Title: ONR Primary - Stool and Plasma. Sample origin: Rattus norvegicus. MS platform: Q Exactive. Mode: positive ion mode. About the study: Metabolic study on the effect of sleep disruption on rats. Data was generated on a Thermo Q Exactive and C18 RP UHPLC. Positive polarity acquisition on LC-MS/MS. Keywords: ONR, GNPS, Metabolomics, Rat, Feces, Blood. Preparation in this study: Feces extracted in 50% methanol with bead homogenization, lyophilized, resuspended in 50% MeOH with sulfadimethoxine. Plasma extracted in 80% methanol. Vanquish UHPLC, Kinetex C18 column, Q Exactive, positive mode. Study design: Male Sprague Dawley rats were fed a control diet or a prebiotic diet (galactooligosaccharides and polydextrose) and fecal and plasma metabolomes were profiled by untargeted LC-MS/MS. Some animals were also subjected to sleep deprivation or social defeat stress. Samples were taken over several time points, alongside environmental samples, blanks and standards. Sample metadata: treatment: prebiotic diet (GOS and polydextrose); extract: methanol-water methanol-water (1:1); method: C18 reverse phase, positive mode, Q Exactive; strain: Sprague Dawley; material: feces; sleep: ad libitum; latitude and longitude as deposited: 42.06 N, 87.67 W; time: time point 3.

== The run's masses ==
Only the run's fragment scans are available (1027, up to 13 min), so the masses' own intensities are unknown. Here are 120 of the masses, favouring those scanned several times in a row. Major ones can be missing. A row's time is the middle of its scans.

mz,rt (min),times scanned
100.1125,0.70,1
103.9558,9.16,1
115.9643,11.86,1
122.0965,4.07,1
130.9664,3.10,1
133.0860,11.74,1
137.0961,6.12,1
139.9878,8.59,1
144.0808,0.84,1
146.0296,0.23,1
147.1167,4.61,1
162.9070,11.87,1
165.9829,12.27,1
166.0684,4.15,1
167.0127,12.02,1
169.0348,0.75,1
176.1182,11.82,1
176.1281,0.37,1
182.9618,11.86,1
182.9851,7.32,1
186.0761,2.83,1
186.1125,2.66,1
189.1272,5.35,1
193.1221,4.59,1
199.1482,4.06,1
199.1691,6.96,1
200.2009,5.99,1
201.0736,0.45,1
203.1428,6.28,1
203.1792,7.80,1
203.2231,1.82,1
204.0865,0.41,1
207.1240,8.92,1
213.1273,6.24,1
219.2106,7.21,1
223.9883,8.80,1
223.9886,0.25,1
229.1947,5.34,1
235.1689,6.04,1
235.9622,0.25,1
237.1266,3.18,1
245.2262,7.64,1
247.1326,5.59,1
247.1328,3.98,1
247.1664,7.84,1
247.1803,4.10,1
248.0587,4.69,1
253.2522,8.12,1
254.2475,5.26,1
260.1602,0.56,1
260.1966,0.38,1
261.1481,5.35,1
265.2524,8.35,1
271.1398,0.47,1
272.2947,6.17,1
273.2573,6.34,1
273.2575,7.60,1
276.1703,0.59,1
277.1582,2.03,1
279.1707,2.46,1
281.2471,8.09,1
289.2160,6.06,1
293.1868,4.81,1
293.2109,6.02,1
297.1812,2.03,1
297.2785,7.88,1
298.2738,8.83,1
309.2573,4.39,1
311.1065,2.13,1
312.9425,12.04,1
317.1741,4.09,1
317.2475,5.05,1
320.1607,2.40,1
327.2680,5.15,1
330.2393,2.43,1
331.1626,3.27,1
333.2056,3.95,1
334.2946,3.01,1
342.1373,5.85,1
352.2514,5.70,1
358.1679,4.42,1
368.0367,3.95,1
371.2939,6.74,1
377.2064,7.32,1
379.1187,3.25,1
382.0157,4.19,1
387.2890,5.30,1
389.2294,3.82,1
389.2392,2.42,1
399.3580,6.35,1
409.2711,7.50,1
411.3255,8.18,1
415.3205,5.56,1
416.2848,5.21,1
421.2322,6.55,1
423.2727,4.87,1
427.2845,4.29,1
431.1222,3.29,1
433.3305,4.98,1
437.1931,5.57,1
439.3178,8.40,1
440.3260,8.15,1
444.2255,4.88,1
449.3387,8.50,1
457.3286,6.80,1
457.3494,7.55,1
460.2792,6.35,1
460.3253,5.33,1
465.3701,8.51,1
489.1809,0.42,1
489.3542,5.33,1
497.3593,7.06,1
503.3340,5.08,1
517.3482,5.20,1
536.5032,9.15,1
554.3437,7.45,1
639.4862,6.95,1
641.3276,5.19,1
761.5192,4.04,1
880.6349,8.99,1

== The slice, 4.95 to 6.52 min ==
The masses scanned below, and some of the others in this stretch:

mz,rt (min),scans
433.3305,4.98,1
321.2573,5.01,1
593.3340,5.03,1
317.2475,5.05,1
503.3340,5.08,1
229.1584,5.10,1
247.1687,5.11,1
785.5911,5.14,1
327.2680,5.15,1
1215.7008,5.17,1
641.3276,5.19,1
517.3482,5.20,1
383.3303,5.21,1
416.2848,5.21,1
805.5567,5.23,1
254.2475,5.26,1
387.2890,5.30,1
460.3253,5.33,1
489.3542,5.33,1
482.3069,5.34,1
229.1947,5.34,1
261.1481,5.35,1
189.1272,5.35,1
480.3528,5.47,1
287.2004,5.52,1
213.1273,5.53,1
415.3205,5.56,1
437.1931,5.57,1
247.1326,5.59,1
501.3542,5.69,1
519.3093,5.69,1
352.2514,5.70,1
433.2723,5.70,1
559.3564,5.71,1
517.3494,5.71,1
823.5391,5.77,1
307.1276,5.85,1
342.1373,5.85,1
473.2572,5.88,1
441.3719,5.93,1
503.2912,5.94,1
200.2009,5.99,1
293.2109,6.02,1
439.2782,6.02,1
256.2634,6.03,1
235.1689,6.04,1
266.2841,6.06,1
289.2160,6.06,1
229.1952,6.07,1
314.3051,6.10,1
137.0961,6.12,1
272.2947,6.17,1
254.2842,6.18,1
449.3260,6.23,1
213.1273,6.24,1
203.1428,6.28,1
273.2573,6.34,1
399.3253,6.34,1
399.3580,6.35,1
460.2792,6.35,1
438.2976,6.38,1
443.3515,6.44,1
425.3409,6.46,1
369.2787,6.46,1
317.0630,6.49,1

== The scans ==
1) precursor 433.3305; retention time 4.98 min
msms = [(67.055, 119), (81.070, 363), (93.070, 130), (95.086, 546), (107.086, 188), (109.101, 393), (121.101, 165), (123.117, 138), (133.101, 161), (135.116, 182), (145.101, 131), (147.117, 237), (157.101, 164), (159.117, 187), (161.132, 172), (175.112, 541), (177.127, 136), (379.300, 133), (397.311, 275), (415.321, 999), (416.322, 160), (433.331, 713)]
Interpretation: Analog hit: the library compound | CC(CCC(=O)O)C1CCC2C3CC(=O)C4CC(O)CCC4(C)C3CCC12C | [M+H]+ | delta +42.0470 | +C3H6. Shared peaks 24, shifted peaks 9. So [M+H]+ of C27H44O4. The scaffold is a hypothesis.
Annotated peaks: 433.331 C27H45O4+ precursor | 415.321 C27H43O3+ (loss of H2O) | 397.311 C27H41O2+ (loss of 2 H2O) | 379.300 C27H39O+ (loss of 3 H2O) | 177.127 C12H17O+ | 175.112 C12H15O+ | 161.132 C12H17+ | 159.117 C12H15+ | 157.101 C12H13+ | 147.117 C11H15+ | 145.101 C11H13+ | 135.116 C10H15+ | 133.101 C10H13+ | 123.117 C9H15+ | 121.101 C9H13+ | 109.101 C8H13+ | 107.086 C8H11+ | 95.086 C7H11+ | 93.070 C7H9+ | 81.070 C6H9+

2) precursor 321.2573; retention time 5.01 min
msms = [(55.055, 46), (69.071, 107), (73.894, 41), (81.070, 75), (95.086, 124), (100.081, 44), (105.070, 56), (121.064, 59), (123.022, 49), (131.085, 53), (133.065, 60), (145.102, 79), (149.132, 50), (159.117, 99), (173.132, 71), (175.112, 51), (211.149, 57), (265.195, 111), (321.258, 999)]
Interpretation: Ion formula probably C24H33+. (p = 0.56).
Annotated peaks: 321.258 C24H33+ precursor | 265.195 C20H25+ (loss of C4H8) | 211.149 C16H19+ | 173.132 C13H17+ | 159.117 C12H15+ | 149.132 C11H17+ | 145.102 C11H13+ | 131.085 C10H11+ | 105.070 C8H9+ | 95.086 C7H11+ | 81.070 C6H9+ | 69.071 C5H9+ | 55.055 C4H7+

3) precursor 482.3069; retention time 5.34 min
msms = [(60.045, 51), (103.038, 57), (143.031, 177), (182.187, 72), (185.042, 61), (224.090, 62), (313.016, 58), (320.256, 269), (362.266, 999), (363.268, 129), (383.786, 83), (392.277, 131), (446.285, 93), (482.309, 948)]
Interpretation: Ion formula probably C24H45NNaO7+. Another ion of the same compound would help confirm this. (p = 0.88).
Annotated peaks: 482.309 C24H45NNaO7+ precursor | 392.277 C21H39NNaO4+ (loss of C3H6O3) | 320.256 C18H35NNaO2+ | 224.090 C9H15NNaO4+ | 185.042 C6H10NaO5+ | 143.031 C4H8NaO4+ | 60.045 C2H6NO+

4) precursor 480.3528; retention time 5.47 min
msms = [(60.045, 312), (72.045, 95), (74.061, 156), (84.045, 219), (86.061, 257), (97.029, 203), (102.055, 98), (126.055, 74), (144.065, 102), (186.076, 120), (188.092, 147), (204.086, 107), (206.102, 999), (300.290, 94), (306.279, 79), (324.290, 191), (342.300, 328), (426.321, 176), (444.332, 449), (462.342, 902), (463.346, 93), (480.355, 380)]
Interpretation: Likely formula C24H49NO8 ([M+H]+, ion C24H50NO8+). (p = 0.96).
Annotated peaks: 480.355 C24H50NO8+ precursor | 444.332 C24H46NO6+ (loss of 2 H2O) | 426.321 C24H44NO5+ (loss of 3 H2O) | 342.300 C20H40NO3+ | 300.290 C18H38NO2+ | 206.102 C8H16NO5+ | 204.086 C8H14NO5+ | 188.092 C8H14NO4+ | 186.076 C8H12NO4+ | 144.065 C6H10NO3+ | 126.055 C6H8NO2+ | 102.055 C4H8NO2+ | 97.029 C5H5O2+ | 86.061 C4H8NO+ | 84.045 C4H6NO+ | 74.061 C3H8NO+ | 72.045 C3H6NO+ | 60.045 C2H6NO+

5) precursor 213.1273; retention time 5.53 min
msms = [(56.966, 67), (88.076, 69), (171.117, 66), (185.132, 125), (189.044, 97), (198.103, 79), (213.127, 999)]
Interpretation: Ion formula C15H17O+; adduct and structure open. A better scan would help confirm this. (p = 0.97).
Structure candidates for C15H18O2 [M+H-H2O]+, most likely first: CC1=CCCC2(C)CC3OC(=O)C(C)=C3C=C12: 6% | Cc1c2c(cc3occ(CO)c13)CCCC2C (in silico): 6% | something else: 88%
Annotated peaks: 213.127 C15H17O+ precursor | 198.103 C14H14O+• | 185.132 C14H17+ (loss of CO) | 171.117 C13H15+ (loss of C2H2O)

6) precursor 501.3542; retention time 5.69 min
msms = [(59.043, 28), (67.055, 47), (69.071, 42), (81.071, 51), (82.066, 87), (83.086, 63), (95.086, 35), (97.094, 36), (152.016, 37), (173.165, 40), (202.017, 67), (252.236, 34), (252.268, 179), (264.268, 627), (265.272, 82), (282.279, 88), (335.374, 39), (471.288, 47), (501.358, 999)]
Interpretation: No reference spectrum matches. No confident formula. Small ions: 173.165 C9H21N2O+, 95.086 C7H11+, 83.086 C6H11+, 82.066 C5H8N+.

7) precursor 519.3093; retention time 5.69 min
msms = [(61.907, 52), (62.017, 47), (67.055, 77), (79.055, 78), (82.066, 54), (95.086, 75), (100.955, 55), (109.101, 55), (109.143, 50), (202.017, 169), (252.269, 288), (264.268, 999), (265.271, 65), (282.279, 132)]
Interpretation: Ion formula probably C25H47N2O7S+. (p = 0.57).
Annotated peaks: 282.279 C18H36NO+ | 264.268 C18H34N+ | 252.269 C17H34N+ | 202.017 C7H8NO4S+ | 109.101 C8H13+ | 95.086 C7H11+ | 82.066 C5H8N+ | 79.055 C6H7+ | 67.055 C5H7+

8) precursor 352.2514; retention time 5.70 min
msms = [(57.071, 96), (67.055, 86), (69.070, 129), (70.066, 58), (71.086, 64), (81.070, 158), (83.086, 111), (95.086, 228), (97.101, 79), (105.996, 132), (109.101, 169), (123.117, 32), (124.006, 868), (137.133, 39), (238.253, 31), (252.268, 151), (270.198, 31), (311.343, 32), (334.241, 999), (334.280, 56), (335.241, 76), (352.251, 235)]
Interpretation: Likely formula C17H37NO4S ([M+H]+, ion C17H38NO4S+). (p = 0.97).
Annotated peaks: 352.251 C17H38NO4S+ precursor | 334.241 C17H36NO3S+ (loss of H2O) | 252.268 C17H34N+ | 124.006 C2H6NO3S+ | 109.101 C8H13+ | 105.996 C2H4NO2S+ | 97.101 C7H13+ | 95.086 C7H11+ | 83.086 C6H11+ | 81.070 C6H9+ | 71.086 C5H11+ | 70.066 C4H8N+ | 69.070 C5H9+ | 67.055 C5H7+ | 57.071 C4H9+

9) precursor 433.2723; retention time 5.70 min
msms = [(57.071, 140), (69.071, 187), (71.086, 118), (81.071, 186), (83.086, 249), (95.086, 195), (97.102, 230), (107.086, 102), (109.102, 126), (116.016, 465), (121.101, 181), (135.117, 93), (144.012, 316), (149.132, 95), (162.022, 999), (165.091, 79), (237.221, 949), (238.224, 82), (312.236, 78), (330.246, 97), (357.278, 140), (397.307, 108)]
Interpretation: Ion formula probably C21H41N2O5S+. (p = 0.69).
Structure candidates for C21H40N2O5S [M+H]+, most likely first: CCCCCCCCCCCCCC(O)CC(=O)NC(CS)C(=O)NCC(=O)O (in silico): 18% | something else: 82%
Annotated peaks: 330.246 C18H36NO2S+ | 312.236 C18H34NOS+ | 237.221 C16H29O+ | 165.091 C10H13O2+ | 162.022 C5H8NO3S+ | 149.132 C11H17+ | 144.012 C5H6NO2S+ | 135.117 C10H15+ | 121.101 C9H13+ | 116.016 C4H6NOS+ | 109.102 C8H13+ | 107.086 C8H11+ | 97.102 C7H13+ | 95.086 C7H11+ | 83.086 C6H11+ | 81.071 C6H9+ | 71.086 C5H11+ | 69.071 C5H9+ | 57.071 C4H9+

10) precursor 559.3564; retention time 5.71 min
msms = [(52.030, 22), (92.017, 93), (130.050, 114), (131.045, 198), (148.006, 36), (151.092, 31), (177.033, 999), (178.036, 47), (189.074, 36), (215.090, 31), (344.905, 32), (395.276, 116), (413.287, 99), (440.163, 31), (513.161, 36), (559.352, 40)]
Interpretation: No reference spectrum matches. Tentative formulas, best first: C32H51N2O4S+, score 0.08. Small ions: 130.050 C5H8NO3+.

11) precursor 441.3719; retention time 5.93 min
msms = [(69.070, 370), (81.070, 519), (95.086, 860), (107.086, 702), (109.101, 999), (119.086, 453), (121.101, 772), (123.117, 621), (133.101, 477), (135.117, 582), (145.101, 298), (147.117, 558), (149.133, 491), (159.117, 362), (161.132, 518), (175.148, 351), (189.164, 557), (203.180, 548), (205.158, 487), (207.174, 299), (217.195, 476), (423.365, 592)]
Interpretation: [M+H]+ of C30H48O2. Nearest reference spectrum 22-Hydoxy-2-hopen-1-one, CC(C)(O)C1CCC2(C)C1CCC1(C)C2CCC2C3(C)C(=O)C=CC(C)(C)C3CCC21C; the fit is partial, so an isomer is as likely.
Annotated peaks: 217.195 C16H25+ | 203.180 C15H23+ | 189.164 C14H21+ | 175.148 C13H19+ | 161.132 C12H17+ | 159.117 C12H15+ | 149.133 C11H17+ | 147.117 C11H15+ | 145.101 C11H13+ | 135.117 C10H15+ | 133.101 C10H13+ | 123.117 C9H15+ | 121.101 C9H13+ | 119.086 C9H11+ | 109.101 C8H13+ | 107.086 C8H11+ | 95.086 C7H11+ | 81.070 C6H9+ | 69.070 C5H9+

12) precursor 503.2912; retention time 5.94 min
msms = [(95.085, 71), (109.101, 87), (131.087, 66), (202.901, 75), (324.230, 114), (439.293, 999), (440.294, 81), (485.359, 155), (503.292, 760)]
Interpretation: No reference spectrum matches. No confident formula. Small ions: 109.101 C8H13+, 95.085 C7H11+.

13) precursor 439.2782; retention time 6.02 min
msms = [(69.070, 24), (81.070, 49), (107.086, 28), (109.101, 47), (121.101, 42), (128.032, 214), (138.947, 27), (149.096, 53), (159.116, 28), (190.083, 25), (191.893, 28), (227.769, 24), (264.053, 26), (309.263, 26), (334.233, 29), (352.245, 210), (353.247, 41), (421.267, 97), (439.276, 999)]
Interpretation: Likely formula C21H40N2O6 ([M+Na]+, ion C21H40N2NaO6+). (p = 0.93).
Structure candidates for C21H40N2O6 [M+Na]+, most likely first: CCCCCCCCCCCCCC(O)CC(=O)NCC(=O)NC(CO)C(=O)O (in silico): 9% | CC(C)CCCCCCCCCCC(O)CC(=O)NCC(=O)NC(CO)C(=O)O (in silico): 7% | something else: 84%
Annotated peaks: 439.276 C21H40N2NaO6+ precursor | 421.267 C21H38N2NaO5+ (loss of H2O) | 159.116 C12H15+ | 149.096 C10H13O+ | 128.032 C3H7NNaO3+ | 121.101 C9H13+ | 109.101 C8H13+ | 107.086 C8H11+ | 81.070 C6H9+ | 69.070 C5H9+

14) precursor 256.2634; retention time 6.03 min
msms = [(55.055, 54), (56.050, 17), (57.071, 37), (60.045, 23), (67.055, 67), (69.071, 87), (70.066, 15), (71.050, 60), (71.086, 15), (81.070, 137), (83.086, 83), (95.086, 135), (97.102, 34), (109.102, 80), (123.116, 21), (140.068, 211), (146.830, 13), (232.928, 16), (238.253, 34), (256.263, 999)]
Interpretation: Ion formula probably C16H34NO+. (p = 0.51).
Annotated peaks: 256.263 C16H34NO+ precursor | 238.253 C16H32N+ (loss of H2O) | 123.116 C9H15+ | 109.102 C8H13+ | 97.102 C7H13+ | 95.086 C7H11+ | 83.086 C6H11+ | 81.070 C6H9+ | 71.086 C5H11+ | 71.050 C4H7O+ | 70.066 C4H8N+ | 69.071 C5H9+ | 67.055 C5H7+ | 60.045 C2H6NO+ | 57.071 C4H9+ | 56.050 C3H6N+ | 55.055 C4H7+

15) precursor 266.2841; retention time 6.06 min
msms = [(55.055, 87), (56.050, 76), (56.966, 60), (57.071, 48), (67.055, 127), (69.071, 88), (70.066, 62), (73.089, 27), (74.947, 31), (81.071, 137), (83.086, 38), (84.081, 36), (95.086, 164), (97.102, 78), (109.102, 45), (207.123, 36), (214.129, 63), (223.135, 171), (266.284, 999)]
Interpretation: Ion formula C18H36N+; adduct and structure open. (p = 1.00).
Annotated peaks: 266.284 C18H36N+ precursor | 109.102 C8H13+ | 97.102 C7H13+ | 95.086 C7H11+ | 84.081 C5H10N+ | 83.086 C6H11+ | 81.071 C6H9+ | 70.066 C4H8N+ | 69.071 C5H9+ | 67.055 C5H7+ | 57.071 C4H9+ | 56.050 C3H6N+ | 55.055 C4H7+

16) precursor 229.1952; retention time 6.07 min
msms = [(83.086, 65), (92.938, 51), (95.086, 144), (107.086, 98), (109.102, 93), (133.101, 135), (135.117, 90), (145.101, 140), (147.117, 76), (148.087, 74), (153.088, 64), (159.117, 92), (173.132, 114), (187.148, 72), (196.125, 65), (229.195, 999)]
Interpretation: Ion formula probably C17H25+. (p = 0.89).
Annotated peaks: 229.195 C17H25+ precursor | 187.148 C14H19+ (loss of C3H6) | 159.117 C12H15+ (loss of C5H10) | 147.117 C11H15+ (loss of C6H10) | 145.101 C11H13+ (loss of C6H12) | 135.117 C10H15+ (loss of C7H10) | 133.101 C10H13+ (loss of C7H12) | 109.102 C8H13+ | 107.086 C8H11+ | 95.086 C7H11+ | 83.086 C6H11+

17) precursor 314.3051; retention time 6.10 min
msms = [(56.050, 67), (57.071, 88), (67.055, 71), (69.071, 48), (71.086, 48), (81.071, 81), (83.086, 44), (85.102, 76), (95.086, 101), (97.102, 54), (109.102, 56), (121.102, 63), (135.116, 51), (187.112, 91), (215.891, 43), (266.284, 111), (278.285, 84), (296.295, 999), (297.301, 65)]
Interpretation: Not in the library, but it fragments like 1-(hydroxyamino)pentadecan-2-ol (CCCCCCCCCCCCCC(O)CNO) offset by +54.0470 = +C4H6. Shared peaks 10, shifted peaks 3. So [M+H]+ of C19H39NO2. The scaffold is a hypothesis.
Annotated peaks: 296.295 C19H38NO+ (loss of H2O) | 278.285 C19H36N+ (loss of 2 H2O) | 135.116 C10H15+ | 121.102 C9H13+ | 109.102 C8H13+ | 97.102 C7H13+ | 95.086 C7H11+ | 85.102 C6H13+ | 83.086 C6H11+ | 81.071 C6H9+ | 71.086 C5H11+ | 69.071 C5H9+ | 67.055 C5H7+ | 57.071 C4H9+ | 56.050 C3H6N+

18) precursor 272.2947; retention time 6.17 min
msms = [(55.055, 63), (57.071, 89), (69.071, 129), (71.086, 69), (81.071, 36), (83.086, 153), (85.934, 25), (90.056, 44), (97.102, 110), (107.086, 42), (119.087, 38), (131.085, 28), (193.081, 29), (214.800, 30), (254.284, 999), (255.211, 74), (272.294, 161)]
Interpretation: Tentatively the lipid SPB 17:0;O (C17H37NO, [M+H]+). (p = 0.78).
Annotated peaks: 272.294 C17H38NO+ precursor | 254.284 C17H36N+ (loss of H2O) | 97.102 C7H13+ | 83.086 C6H11+ | 71.086 C5H11+ | 69.071 C5H9+ | 57.071 C4H9+ | 55.055 C4H7+

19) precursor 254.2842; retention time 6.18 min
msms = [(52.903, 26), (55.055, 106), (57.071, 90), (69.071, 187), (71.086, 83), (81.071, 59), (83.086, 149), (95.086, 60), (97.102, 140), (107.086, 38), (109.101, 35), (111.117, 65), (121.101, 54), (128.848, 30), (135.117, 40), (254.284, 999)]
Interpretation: Appears at about the same time as scan 18, and the two masses fit one molecule, C17H37NO, as [M+H]+ there and [M+H-H2O]+ here. That would make the ion C17H36N+.
Annotated peaks: 254.284 C17H36N+ precursor | 111.117 C8H15+ | 109.101 C8H13+ | 97.102 C7H13+ | 95.086 C7H11+ | 83.086 C6H11+ | 81.071 C6H9+ | 71.086 C5H11+ | 69.071 C5H9+ | 57.071 C4H9+ | 55.055 C4H7+

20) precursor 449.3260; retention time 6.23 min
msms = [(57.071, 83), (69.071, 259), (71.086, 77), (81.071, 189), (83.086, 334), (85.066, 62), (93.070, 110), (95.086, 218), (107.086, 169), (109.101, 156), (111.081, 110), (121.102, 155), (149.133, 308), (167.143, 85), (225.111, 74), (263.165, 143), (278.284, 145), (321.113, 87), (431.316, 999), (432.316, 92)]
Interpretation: Ion formula C27H45O5+; adduct and structure open. (p = 0.94).
Annotated peaks: 431.316 C27H43O4+ (loss of H2O) | 263.165 C16H23O3+ | 167.143 C11H19O+ | 149.133 C11H17+ | 121.102 C9H13+ | 111.081 C7H11O+ | 109.101 C8H13+ | 107.086 C8H11+ | 95.086 C7H11+ | 93.070 C7H9+ | 85.066 C5H9O+ | 83.086 C6H11+ | 81.071 C6H9+ | 71.086 C5H11+ | 69.071 C5H9+ | 57.071 C4H9+

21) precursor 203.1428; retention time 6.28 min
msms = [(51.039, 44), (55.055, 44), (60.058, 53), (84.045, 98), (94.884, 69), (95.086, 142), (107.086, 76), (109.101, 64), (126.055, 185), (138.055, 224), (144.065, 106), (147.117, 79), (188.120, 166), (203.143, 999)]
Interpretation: Ion formula C14H19O+; adduct and structure open. A better scan would help confirm this.

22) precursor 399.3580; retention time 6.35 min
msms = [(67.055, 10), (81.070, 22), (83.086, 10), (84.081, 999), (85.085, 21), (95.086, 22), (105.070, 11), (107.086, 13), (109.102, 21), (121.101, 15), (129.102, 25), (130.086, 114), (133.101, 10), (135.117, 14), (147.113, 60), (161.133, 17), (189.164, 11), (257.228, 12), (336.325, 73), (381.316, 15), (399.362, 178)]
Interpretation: [M+H]+ of C23H46N2O3: 5-amino-2-(octadecanoylamino)pentanoic acid, CCCCCCCCCCCCCCCCCC(=O)NC(CCCN)C(=O)O, or an isomer much like it. (p = 0.91).
Annotated peaks: 399.362 C23H47N2O3+ precursor | 147.113 C6H15N2O2+ | 130.086 C6H12NO2+ | 84.081 C5H10N+

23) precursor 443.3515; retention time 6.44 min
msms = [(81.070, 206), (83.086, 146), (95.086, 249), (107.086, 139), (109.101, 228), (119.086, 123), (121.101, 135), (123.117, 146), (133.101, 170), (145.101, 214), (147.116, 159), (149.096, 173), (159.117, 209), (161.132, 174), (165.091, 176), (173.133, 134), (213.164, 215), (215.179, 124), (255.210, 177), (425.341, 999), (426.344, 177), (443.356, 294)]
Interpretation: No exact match. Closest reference: 7alpha-Hydroxycholesterol, CC(C)CCCC(C)C1CCC2C3C(O)C=C4CC(O)CCC4(C)C3CCC12C ([M+H-H2O]+ 385.3465), shifted by +58.0055 (+C2H2O2). 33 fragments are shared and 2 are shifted. That gives C29H47O3+. The link is tentative.
Annotated peaks: 443.356 C29H47O3+ precursor | 425.341 C29H45O2+ (loss of H2O) | 215.179 C16H23+ | 213.164 C16H21+ | 173.133 C13H17+ | 165.091 C10H13O2+ | 161.132 C12H17+ | 159.117 C12H15+ | 147.116 C11H15+ | 145.101 C11H13+ | 133.101 C10H13+ | 123.117 C9H15+ | 121.101 C9H13+ | 119.086 C9H11+ | 109.101 C8H13+ | 107.086 C8H11+ | 95.086 C7H11+ | 83.086 C6H11+ | 81.070 C6H9+

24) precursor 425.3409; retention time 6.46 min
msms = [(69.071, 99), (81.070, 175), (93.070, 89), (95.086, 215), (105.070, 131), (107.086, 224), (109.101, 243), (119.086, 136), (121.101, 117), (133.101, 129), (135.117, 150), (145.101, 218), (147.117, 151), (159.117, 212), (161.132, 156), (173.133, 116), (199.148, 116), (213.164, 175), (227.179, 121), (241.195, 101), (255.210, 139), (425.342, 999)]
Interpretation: Ion formula C29H45O2+; adduct and structure open. (p = 0.99).
Annotated peaks: 425.342 C29H45O2+ precursor | 255.210 C19H27+ | 241.195 C18H25+ | 227.179 C17H23+ | 213.164 C16H21+ | 199.148 C15H19+ | 173.133 C13H17+ | 161.132 C12H17+ | 159.117 C12H15+ | 147.117 C11H15+ | 145.101 C11H13+ | 135.117 C10H15+ | 133.101 C10H13+ | 121.101 C9H13+ | 119.086 C9H11+ | 109.101 C8H13+ | 107.086 C8H11+ | 105.070 C8H9+ | 95.086 C7H11+ | 93.070 C7H9+ | 81.070 C6H9+ | 69.071 C5H9+

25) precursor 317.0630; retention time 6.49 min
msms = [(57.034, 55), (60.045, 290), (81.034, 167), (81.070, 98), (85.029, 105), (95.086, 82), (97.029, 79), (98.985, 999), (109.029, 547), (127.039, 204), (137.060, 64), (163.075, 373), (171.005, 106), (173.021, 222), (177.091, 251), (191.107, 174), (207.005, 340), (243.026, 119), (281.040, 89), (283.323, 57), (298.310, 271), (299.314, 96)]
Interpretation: Ion formula C9H18O10P+; adduct and structure open. (p = 1.00).
Annotated peaks: 243.026 C6H12O8P+ (loss of C3H6O2) | 207.005 C6H8O6P+ | 173.021 C3H10O6P+ | 171.005 C3H8O6P+ | 137.060 C8H9O2+ | 127.039 C6H7O3+ | 109.029 C6H5O2+ | 98.985 H4O4P+ | 97.029 C5H5O2+ | 95.086 C7H11+ | 85.029 C4H5O2+ | 81.070 C6H9+ | 81.034 C5H5O+ | 57.034 C3H5O+

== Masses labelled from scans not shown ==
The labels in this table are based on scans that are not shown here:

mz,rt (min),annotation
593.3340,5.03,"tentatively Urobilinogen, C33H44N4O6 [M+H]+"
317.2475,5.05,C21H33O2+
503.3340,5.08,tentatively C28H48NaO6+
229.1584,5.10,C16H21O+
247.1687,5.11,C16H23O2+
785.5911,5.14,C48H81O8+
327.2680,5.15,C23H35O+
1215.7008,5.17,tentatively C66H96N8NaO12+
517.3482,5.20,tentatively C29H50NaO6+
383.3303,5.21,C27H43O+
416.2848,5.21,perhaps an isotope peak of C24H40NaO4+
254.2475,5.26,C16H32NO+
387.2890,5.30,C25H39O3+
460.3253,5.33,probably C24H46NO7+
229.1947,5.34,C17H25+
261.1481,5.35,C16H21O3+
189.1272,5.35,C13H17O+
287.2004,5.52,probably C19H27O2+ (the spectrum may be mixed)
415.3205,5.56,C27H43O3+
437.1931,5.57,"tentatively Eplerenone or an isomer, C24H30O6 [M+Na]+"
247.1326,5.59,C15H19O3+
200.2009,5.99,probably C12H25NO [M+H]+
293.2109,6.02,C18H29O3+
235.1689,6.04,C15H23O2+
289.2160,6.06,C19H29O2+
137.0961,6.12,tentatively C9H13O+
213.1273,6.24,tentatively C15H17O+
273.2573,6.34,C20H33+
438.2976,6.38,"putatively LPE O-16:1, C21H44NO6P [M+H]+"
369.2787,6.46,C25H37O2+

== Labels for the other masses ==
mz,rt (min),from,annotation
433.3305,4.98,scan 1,probably C27H44O4 [M+H]+
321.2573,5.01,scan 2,tentatively C24H33+
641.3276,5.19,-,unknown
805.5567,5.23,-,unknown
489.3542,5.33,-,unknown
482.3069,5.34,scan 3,tentatively C24H45NNaO7+
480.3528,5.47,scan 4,probably C24H49NO8 [M+H]+
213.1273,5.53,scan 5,probably C15H17O+
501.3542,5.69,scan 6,unknown
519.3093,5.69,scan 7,tentatively C25H47N2O7S+
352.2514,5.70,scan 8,probably C17H37NO4S [M+H]+
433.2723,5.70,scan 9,tentatively C21H41N2O5S+
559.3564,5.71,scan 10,unknown
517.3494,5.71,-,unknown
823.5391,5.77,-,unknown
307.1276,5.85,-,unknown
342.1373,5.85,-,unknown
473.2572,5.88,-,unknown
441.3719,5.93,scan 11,"tentatively 22-Hydoxy-2-hopen-1-one or an isomer, C30H48O2 [M+H]+"
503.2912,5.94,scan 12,unknown
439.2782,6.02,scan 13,probably C21H40N2O6 [M+Na]+
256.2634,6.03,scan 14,tentatively C16H34NO+
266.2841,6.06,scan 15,C18H36N+
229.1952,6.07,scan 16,tentatively C17H25+
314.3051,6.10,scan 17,probably C19H39NO2 [M+H]+
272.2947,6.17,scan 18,"tentatively SPB 17:0;O, C17H37NO [M+H]+"
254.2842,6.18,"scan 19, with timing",probably [M+H-H2O]+ of the molecule that gives 272.2947 (tentatively SPB 17:0;O)
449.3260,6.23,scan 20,C27H45O5+
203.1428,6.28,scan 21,probably C14H19O+
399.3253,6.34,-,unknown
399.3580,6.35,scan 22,"5-amino-2-(octadecanoylamino)pentanoic acid or an isomer, C23H46N2O3 [M+H]+"
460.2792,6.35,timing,probably [M+Na]+ of the molecule that gives 438.2976 (putatively LPE O-16:1)
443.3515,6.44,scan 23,C29H47O3+
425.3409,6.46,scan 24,C29H45O2+
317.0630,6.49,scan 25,C9H18O10P+

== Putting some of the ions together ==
- At 6.17 min, 2 masses probably come from one molecule, tentatively SPB 17:0;O (C17H37NO): 272.2947 [M+H]+ and 254.2842 [M+H-H2O]+.
- At 6.38 min, 2 masses probably come from one molecule, putatively LPE O-16:1 (C21H44NO6P): 438.2976 [M+H]+ and 460.2792 [M+Na]+.